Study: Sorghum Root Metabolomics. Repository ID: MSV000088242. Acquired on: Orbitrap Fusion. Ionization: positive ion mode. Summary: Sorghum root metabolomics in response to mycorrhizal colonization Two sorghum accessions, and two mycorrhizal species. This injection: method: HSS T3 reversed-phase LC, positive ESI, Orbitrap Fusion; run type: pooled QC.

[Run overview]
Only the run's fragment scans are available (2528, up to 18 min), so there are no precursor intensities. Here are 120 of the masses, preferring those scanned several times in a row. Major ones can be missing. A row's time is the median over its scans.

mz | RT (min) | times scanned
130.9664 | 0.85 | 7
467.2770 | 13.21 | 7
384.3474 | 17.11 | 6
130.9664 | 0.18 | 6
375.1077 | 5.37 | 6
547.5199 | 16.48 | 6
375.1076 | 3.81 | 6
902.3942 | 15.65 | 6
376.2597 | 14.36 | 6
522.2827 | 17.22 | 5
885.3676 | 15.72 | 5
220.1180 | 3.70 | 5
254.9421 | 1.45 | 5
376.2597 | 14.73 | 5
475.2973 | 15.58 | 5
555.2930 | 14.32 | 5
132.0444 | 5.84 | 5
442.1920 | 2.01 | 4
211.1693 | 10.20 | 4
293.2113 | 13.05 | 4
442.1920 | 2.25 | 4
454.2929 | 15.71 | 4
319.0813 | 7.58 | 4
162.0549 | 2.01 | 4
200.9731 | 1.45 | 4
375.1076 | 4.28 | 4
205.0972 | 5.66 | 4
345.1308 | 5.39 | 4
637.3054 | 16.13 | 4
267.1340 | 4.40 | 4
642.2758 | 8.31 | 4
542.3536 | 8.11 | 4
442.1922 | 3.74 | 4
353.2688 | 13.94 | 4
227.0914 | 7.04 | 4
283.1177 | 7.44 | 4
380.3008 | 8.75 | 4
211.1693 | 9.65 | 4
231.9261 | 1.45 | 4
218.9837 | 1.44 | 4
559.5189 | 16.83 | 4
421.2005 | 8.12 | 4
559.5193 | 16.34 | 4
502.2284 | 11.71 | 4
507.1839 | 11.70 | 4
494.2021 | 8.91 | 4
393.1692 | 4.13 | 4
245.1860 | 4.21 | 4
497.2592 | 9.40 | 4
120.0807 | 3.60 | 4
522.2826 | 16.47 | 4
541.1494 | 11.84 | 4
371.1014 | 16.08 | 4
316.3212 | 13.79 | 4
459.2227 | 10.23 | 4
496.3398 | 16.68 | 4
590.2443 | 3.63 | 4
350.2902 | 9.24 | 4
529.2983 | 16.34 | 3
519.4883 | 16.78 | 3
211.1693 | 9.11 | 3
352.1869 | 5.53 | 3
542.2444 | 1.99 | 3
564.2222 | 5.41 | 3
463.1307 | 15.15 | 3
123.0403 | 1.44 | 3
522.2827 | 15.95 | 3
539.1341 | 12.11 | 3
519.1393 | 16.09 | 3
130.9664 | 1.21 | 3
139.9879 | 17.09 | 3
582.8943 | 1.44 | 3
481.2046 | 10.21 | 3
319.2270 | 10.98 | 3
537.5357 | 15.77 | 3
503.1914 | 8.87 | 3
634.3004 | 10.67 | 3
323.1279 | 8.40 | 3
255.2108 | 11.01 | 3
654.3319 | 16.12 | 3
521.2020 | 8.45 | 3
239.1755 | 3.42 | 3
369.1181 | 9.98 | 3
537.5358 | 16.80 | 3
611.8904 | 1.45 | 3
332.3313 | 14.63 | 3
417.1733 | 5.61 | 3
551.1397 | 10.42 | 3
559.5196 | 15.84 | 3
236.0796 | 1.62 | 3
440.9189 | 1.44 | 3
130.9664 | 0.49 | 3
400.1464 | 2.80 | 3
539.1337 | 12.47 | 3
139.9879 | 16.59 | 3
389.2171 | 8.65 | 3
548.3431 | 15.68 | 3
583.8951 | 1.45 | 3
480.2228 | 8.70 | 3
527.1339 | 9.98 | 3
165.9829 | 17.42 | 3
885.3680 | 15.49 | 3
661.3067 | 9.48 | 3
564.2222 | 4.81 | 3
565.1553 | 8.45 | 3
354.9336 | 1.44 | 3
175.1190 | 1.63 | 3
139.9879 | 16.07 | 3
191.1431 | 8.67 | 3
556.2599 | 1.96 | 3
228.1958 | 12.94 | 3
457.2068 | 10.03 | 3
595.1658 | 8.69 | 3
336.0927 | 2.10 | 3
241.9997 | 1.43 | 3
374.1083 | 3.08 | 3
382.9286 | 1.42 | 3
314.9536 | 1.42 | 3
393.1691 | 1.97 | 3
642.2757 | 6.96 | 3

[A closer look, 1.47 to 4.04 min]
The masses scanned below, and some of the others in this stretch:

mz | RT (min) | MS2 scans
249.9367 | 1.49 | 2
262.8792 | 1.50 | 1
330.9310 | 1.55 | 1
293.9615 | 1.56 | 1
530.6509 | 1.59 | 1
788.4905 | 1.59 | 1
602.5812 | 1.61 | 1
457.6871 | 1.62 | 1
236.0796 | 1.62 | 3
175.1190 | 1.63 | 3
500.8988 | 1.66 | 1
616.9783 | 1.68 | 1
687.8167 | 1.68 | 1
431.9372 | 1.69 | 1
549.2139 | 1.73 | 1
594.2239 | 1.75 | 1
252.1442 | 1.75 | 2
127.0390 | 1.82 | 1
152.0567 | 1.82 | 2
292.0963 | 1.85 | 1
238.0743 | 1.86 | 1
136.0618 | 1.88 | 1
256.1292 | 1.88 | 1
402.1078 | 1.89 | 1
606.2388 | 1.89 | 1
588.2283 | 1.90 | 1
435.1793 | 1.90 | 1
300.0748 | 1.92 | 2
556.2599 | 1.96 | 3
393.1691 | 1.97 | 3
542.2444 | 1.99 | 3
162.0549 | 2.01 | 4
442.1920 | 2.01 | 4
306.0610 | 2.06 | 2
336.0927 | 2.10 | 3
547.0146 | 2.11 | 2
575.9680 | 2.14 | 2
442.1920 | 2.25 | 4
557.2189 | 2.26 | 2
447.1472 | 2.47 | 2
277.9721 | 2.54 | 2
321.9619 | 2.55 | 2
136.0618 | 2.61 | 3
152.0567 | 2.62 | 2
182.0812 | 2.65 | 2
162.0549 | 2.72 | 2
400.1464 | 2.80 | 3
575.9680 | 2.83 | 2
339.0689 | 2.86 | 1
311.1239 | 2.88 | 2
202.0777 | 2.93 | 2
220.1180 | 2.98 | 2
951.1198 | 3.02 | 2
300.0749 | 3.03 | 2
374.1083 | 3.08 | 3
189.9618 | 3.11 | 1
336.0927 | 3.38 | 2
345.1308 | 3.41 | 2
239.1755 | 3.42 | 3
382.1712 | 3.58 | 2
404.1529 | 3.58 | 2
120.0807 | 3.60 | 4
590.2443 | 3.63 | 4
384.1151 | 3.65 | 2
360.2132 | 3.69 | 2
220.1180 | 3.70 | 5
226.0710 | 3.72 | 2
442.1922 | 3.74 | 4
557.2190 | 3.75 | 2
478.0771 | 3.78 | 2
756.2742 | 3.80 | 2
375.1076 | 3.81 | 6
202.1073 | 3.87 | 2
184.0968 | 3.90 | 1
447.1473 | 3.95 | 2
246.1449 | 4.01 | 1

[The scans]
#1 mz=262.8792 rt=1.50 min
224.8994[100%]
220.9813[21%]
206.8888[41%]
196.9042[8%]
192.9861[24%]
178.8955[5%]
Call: Likely inorganic or metal-containing ion.

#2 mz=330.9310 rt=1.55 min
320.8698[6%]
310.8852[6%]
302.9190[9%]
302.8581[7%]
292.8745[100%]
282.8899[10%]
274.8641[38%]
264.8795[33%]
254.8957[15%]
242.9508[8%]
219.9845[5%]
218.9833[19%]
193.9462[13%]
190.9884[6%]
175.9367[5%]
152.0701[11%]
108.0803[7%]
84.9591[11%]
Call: Likely inorganic or metal-containing ion.

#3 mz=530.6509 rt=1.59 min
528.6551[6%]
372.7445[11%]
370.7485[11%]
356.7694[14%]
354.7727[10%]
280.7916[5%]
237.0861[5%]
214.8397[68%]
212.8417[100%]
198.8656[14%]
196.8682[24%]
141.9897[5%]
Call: Likely inorganic or metal-containing ion.

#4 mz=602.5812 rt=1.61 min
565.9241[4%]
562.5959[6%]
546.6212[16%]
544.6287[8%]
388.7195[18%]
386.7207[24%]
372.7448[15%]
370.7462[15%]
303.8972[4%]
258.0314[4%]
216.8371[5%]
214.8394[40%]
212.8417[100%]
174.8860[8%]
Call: Likely inorganic or metal-containing ion.

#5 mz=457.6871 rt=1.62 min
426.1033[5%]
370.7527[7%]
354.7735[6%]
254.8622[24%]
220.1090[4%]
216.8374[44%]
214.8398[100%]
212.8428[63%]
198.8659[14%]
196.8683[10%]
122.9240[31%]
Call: Likely inorganic or metal-containing ion.

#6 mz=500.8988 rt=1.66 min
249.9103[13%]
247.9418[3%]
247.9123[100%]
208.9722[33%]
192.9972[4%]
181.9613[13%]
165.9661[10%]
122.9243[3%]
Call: Likely inorganic or metal-containing ion.

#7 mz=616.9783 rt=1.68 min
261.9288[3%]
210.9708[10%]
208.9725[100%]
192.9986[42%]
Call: Likely inorganic or metal-containing ion.

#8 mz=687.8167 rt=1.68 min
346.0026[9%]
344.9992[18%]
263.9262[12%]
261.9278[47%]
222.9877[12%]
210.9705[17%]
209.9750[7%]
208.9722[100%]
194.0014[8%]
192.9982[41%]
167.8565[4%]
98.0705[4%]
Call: Likely inorganic or metal-containing ion.

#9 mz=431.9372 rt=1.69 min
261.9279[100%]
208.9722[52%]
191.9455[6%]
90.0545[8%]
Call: Likely inorganic or metal-containing ion.

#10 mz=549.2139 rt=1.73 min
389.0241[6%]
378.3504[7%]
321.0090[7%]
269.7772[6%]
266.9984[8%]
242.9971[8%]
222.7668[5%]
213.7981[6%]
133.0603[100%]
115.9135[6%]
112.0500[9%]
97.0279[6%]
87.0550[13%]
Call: Small ions: 112.0500 C4H6N3O+, 97.0279 C5H5O2+, 87.0550 C3H7N2O+.

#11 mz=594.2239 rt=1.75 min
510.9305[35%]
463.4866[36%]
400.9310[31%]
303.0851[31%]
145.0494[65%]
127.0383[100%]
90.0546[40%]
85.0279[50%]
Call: Tentative composition C21H40NO18+.
Peak formulas, by exact mass: 85.0279 C4H5O2+; 127.0383 C6H7O3+; 145.0494 C6H9O4+; 303.0851 C16H15O6+

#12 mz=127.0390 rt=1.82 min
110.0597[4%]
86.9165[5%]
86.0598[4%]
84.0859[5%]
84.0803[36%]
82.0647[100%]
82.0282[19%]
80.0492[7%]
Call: Small ions: 82.0282 C4H4NO+.

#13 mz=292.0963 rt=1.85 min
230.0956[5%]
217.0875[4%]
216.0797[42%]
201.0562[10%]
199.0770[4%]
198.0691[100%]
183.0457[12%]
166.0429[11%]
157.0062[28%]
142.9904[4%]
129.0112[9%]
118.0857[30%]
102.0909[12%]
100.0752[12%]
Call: Tentative composition C10H18N3O5S+.
Ranked candidates for C10H17N3O5S [M+H]+: 0.12 COS(=O)c1ncc(C(O)C(C(=O)[O-])[N+](C)(C)C)[nH]1 (in silico); 0.88 not listed
Peak formulas, by exact mass: 100.0752 C5H10NO+; 102.0909 C5H12NO+; 118.0857 C5H12NO2+; 129.0112 C4H5N2OS+; 157.0062 C5H5N2O2S+; 166.0429 C7H8N3S+; 183.0457 C7H9N3OS+•; 198.0691 C8H12N3OS+ (C2H6O4 lost); 201.0562 C7H11N3O2S+•; 216.0797 C8H14N3O2S+ (C2H4O3 lost); 230.0956 C9H16N3O2S+ (CH2O3 lost)

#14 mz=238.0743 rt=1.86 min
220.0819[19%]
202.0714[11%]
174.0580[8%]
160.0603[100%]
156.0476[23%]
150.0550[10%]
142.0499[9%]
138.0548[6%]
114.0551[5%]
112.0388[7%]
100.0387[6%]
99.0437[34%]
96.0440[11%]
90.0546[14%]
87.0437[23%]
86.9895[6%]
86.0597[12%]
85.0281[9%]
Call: Tentative composition C8H16NO5S+.
Peak formulas, by exact mass: 85.0281 C4H5O2+; 86.0597 C4H8NO+; 86.9895 C3H3OS+; 87.0437 C4H7O2+; 90.0546 C3H8NO2+; 96.0440 C5H6NO+; 99.0437 C5H7O2+; 100.0387 C4H6NO2+; 112.0388 C5H6NO2+; 114.0551 C5H8NO2+; 138.0548 C7H8NO2+; 142.0499 C6H8NO3+; 150.0550 C8H8NO2+; 156.0476 C7H10NOS+; 160.0603 C6H10NO4+ (C2H6OS lost); 174.0580 C7H12NO2S+ (CH2O2 + H2O lost)

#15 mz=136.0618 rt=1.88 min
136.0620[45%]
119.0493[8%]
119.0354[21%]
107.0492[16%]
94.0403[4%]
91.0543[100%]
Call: Ion formula C5H6N5+; adduct and structure open. Some main peaks are unassigned, so the spectrum may be mixed.

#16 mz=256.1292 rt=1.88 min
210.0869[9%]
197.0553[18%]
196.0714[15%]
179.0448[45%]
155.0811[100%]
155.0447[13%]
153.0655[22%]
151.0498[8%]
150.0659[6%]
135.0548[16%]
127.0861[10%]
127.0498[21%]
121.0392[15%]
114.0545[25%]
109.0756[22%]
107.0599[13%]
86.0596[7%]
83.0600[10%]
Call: Tentative composition C11H18N3O4+.
Peak formulas, by exact mass: 83.0600 C4H7N2+; 86.0596 C4H8NO+; 107.0599 C6H7N2+; 109.0756 C6H9N2+; 114.0545 C5H8NO2+; 121.0392 C6H5N2O+; 127.0498 C5H7N2O2+; 127.0861 C6H11N2O+; 135.0548 C7H7N2O+; 150.0659 C7H8N3O+; 151.0498 C7H7N2O2+; 153.0655 C7H9N2O2+; 155.0447 C6H7N2O3+; 155.0811 C7H11N2O2+; 179.0448 C8H7N2O3+; 196.0714 C8H10N3O3+ (C3H8O lost); 197.0553 C8H9N2O4+ (C3H9N lost); 210.0869 C9H12N3O3+ (C2H6O lost)

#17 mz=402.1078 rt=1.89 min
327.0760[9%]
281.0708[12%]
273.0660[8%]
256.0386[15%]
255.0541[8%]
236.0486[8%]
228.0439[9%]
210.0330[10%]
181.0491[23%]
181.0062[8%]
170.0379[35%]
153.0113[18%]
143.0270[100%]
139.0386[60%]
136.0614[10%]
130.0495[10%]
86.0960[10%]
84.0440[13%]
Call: C14H20N5O7S+; most likely C14H19N5O7S as [M+H]+. No structure assigned. Likely class: Carboxylic acids and derivatives. This scan alone may not settle the call.
Peak formulas, by exact mass: 84.0440 C4H6NO+; 86.0960 C5H12N+; 130.0495 C5H8NO3+; 136.0614 C5H6N5+; 139.0386 C7H7O3+; 143.0270 C5H7N2OS+; 153.0113 C6H5N2OS+; 170.0379 C6H8N3OS+; 181.0062 C7H5N2O2S+; 181.0491 C9H9O4+; 210.0330 C8H8N3O2S+; 236.0486 C10H10N3O2S+; 255.0541 C9H11N4O3S+; 256.0386 C9H10N3O4S+

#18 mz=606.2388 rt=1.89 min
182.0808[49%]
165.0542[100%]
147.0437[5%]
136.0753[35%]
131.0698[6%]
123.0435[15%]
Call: Tentative composition C26H40NO15+.
Peak formulas, by exact mass: 123.0435 C7H7O2+; 131.0698 C6H11O3+; 136.0753 C8H10NO+; 147.0437 C9H7O2+; 165.0542 C9H9O3+; 182.0808 C9H12NO3+

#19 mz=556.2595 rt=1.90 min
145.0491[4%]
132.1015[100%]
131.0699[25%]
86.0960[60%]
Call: Tentative composition C23H42NO14+.
Peak formulas, by exact mass: 86.0960 C5H12N+; 131.0699 C6H11O3+; 132.1015 C6H14NO2+

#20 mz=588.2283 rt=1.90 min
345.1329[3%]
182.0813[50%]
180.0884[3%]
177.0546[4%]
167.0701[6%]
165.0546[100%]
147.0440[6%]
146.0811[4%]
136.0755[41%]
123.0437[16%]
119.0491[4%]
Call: Tentative composition C26H38NO14+. This ion alone may not settle the call.
Peak formulas, by exact mass: 123.0437 C7H7O2+; 136.0755 C8H10NO+; 147.0440 C9H7O2+; 165.0546 C9H9O3+; 167.0701 C9H11O3+; 177.0546 C10H9O3+; 182.0813 C9H12NO3+

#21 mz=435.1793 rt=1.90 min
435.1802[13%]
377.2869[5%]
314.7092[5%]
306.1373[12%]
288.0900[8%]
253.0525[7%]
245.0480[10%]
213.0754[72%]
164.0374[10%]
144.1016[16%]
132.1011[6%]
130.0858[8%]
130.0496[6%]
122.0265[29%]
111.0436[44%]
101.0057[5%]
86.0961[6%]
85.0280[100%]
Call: Small ions: 144.1016 C7H14NO2+, 132.1011 C6H14NO2+, 130.0858 C6H12NO2+, 130.0496 C5H8NO3+, 111.0436 C6H7O2+, 86.0961 C5H12N+, 85.0280 C4H5O2+.

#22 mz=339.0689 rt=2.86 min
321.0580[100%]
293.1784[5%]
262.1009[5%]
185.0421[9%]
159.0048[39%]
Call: C13H16NaO9+; most likely C13H16O9 as [M+Na]+. No structure assigned.

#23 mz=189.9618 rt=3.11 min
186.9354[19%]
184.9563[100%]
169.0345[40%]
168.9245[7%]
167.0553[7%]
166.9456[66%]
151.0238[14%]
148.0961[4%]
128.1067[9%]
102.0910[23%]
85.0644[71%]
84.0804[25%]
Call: Unassigned.

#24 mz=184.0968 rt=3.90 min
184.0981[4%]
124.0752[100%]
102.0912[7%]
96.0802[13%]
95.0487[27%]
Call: C9H14NO3+; most likely C9H13NO3 as [M+H]+. No structure assigned.
Peak formulas, by exact mass: 95.0487 C6H7O+ (C3H7NO2 lost); 96.0802 C6H10N+ (C3H4O3 lost); 102.0912 C5H12NO+ (C4H2O2 lost); 124.0752 C7H10NO+ (C2H4O2 lost); 184.0981 C9H14NO3+ (precursor)

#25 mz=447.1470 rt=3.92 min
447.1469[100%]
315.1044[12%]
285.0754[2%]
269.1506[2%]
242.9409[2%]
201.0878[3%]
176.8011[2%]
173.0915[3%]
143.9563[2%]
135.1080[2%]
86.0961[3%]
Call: Precursor loses C5H8O4 to 315.1044. Small ions: 173.0915 C7H13N2O3+, 86.0961 C5H12N+. Often a marker: 86.0961 (leucine or isoleucine immonium); isomers are possible.

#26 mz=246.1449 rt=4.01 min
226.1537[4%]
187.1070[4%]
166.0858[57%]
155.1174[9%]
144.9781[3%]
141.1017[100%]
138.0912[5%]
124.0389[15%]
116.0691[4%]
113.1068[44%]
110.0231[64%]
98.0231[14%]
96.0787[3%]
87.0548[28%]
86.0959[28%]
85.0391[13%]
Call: Tentatively Asn-Leu, CC(C)CC(NC(=O)C(N)CC(N)=O)C(=O)O or a related isomer (C10H19N3O4, [M+H]+). Likely class: Carboxylic acids and derivatives.
Peak formulas, by exact mass: 85.0391 C3H5N2O+; 86.0959 C5H12N+; 87.0548 C3H7N2O+; 98.0231 C4H4NO2+; 110.0231 C5H4NO2+; 113.1068 C6H13N2+; 124.0389 C6H6NO2+; 138.0912 C8H12NO+; 141.1017 C7H13N2O+; 155.1174 C8H15N2O+ (C2H5NO3 lost); 166.0858 C9H12NO2+; 187.1070 C8H15N2O3+ (C2H5NO lost)

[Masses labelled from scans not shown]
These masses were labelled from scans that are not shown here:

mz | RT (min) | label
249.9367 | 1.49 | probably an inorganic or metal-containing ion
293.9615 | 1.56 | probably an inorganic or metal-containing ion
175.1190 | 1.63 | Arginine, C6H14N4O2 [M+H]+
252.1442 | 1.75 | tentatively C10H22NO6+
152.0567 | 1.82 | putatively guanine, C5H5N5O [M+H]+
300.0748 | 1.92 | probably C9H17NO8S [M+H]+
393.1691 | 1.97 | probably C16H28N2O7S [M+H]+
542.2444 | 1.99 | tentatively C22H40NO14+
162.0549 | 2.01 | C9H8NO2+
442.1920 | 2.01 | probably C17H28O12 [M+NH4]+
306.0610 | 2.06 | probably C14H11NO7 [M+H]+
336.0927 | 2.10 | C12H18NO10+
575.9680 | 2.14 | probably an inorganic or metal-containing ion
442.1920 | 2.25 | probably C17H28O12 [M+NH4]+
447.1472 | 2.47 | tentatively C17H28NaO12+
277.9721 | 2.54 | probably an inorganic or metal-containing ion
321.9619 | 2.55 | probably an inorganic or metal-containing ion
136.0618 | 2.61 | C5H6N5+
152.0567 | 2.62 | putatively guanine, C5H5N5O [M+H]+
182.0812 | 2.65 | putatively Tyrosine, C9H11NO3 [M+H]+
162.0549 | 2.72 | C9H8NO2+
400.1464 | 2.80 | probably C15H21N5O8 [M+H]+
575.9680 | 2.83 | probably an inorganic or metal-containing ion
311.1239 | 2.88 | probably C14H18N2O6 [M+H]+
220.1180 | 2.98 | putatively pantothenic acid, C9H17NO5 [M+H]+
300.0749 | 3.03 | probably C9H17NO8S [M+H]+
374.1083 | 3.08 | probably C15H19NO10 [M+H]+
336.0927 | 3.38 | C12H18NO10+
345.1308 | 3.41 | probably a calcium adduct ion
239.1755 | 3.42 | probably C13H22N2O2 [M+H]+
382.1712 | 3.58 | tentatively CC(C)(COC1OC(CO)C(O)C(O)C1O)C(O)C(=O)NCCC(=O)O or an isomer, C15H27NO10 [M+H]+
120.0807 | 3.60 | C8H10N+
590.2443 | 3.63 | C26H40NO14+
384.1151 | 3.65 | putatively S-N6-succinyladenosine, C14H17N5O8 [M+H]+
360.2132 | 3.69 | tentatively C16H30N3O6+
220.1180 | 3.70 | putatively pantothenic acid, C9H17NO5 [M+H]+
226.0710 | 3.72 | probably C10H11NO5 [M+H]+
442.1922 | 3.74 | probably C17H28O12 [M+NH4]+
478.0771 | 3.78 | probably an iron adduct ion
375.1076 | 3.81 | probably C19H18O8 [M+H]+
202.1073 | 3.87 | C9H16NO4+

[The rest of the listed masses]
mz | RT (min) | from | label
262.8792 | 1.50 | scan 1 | probably an inorganic or metal-containing ion
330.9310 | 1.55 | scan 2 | probably an inorganic or metal-containing ion
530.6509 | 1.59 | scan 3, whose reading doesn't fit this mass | unassigned
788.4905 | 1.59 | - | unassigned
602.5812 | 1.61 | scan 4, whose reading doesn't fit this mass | unassigned
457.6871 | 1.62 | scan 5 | probably an inorganic or metal-containing ion
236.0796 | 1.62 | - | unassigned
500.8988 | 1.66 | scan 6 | probably an inorganic or metal-containing ion
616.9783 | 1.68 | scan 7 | probably an inorganic or metal-containing ion
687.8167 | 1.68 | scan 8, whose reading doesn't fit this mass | unassigned
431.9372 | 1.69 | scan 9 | probably an inorganic or metal-containing ion
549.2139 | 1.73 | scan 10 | unassigned
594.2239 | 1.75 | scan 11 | tentatively C21H40NO18+
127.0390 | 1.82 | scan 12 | unassigned
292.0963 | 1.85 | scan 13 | tentatively C10H18N3O5S+
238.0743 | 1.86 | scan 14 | tentatively C8H16NO5S+
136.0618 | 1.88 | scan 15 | probably C5H6N5+ (the spectrum may be mixed)
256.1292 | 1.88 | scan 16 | tentatively C11H18N3O4+
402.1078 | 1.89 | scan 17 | probably C14H19N5O7S [M+H]+
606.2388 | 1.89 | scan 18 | tentatively C26H40NO15+
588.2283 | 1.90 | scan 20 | tentatively C26H38NO14+
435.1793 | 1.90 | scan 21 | unassigned
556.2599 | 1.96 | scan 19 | tentatively C23H42NO14+
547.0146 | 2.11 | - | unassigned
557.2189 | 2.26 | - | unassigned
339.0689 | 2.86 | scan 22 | probably C13H16O9 [M+Na]+
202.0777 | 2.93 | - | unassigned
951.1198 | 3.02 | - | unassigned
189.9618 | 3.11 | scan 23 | unassigned
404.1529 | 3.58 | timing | probably [M+Na]+ of the molecule that gives 382.1712 (C15H27NO10)
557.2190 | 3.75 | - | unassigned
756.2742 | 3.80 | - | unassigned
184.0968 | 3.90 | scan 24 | probably C9H13NO3 [M+H]+
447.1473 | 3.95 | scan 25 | unassigned
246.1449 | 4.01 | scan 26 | tentatively Asn-Leu or an isomer, C10H19N3O4 [M+H]+

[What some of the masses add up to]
- At 3.58 min, 2 masses probably come from one molecule, tentatively CC(C)(COC1OC(CO)C(O)C(O)C1O)C(O)C(=O)NCCC(=O)O or an isomer (C15H27NO10): 382.1712 [M+H]+ and 404.1529 [M+Na]+.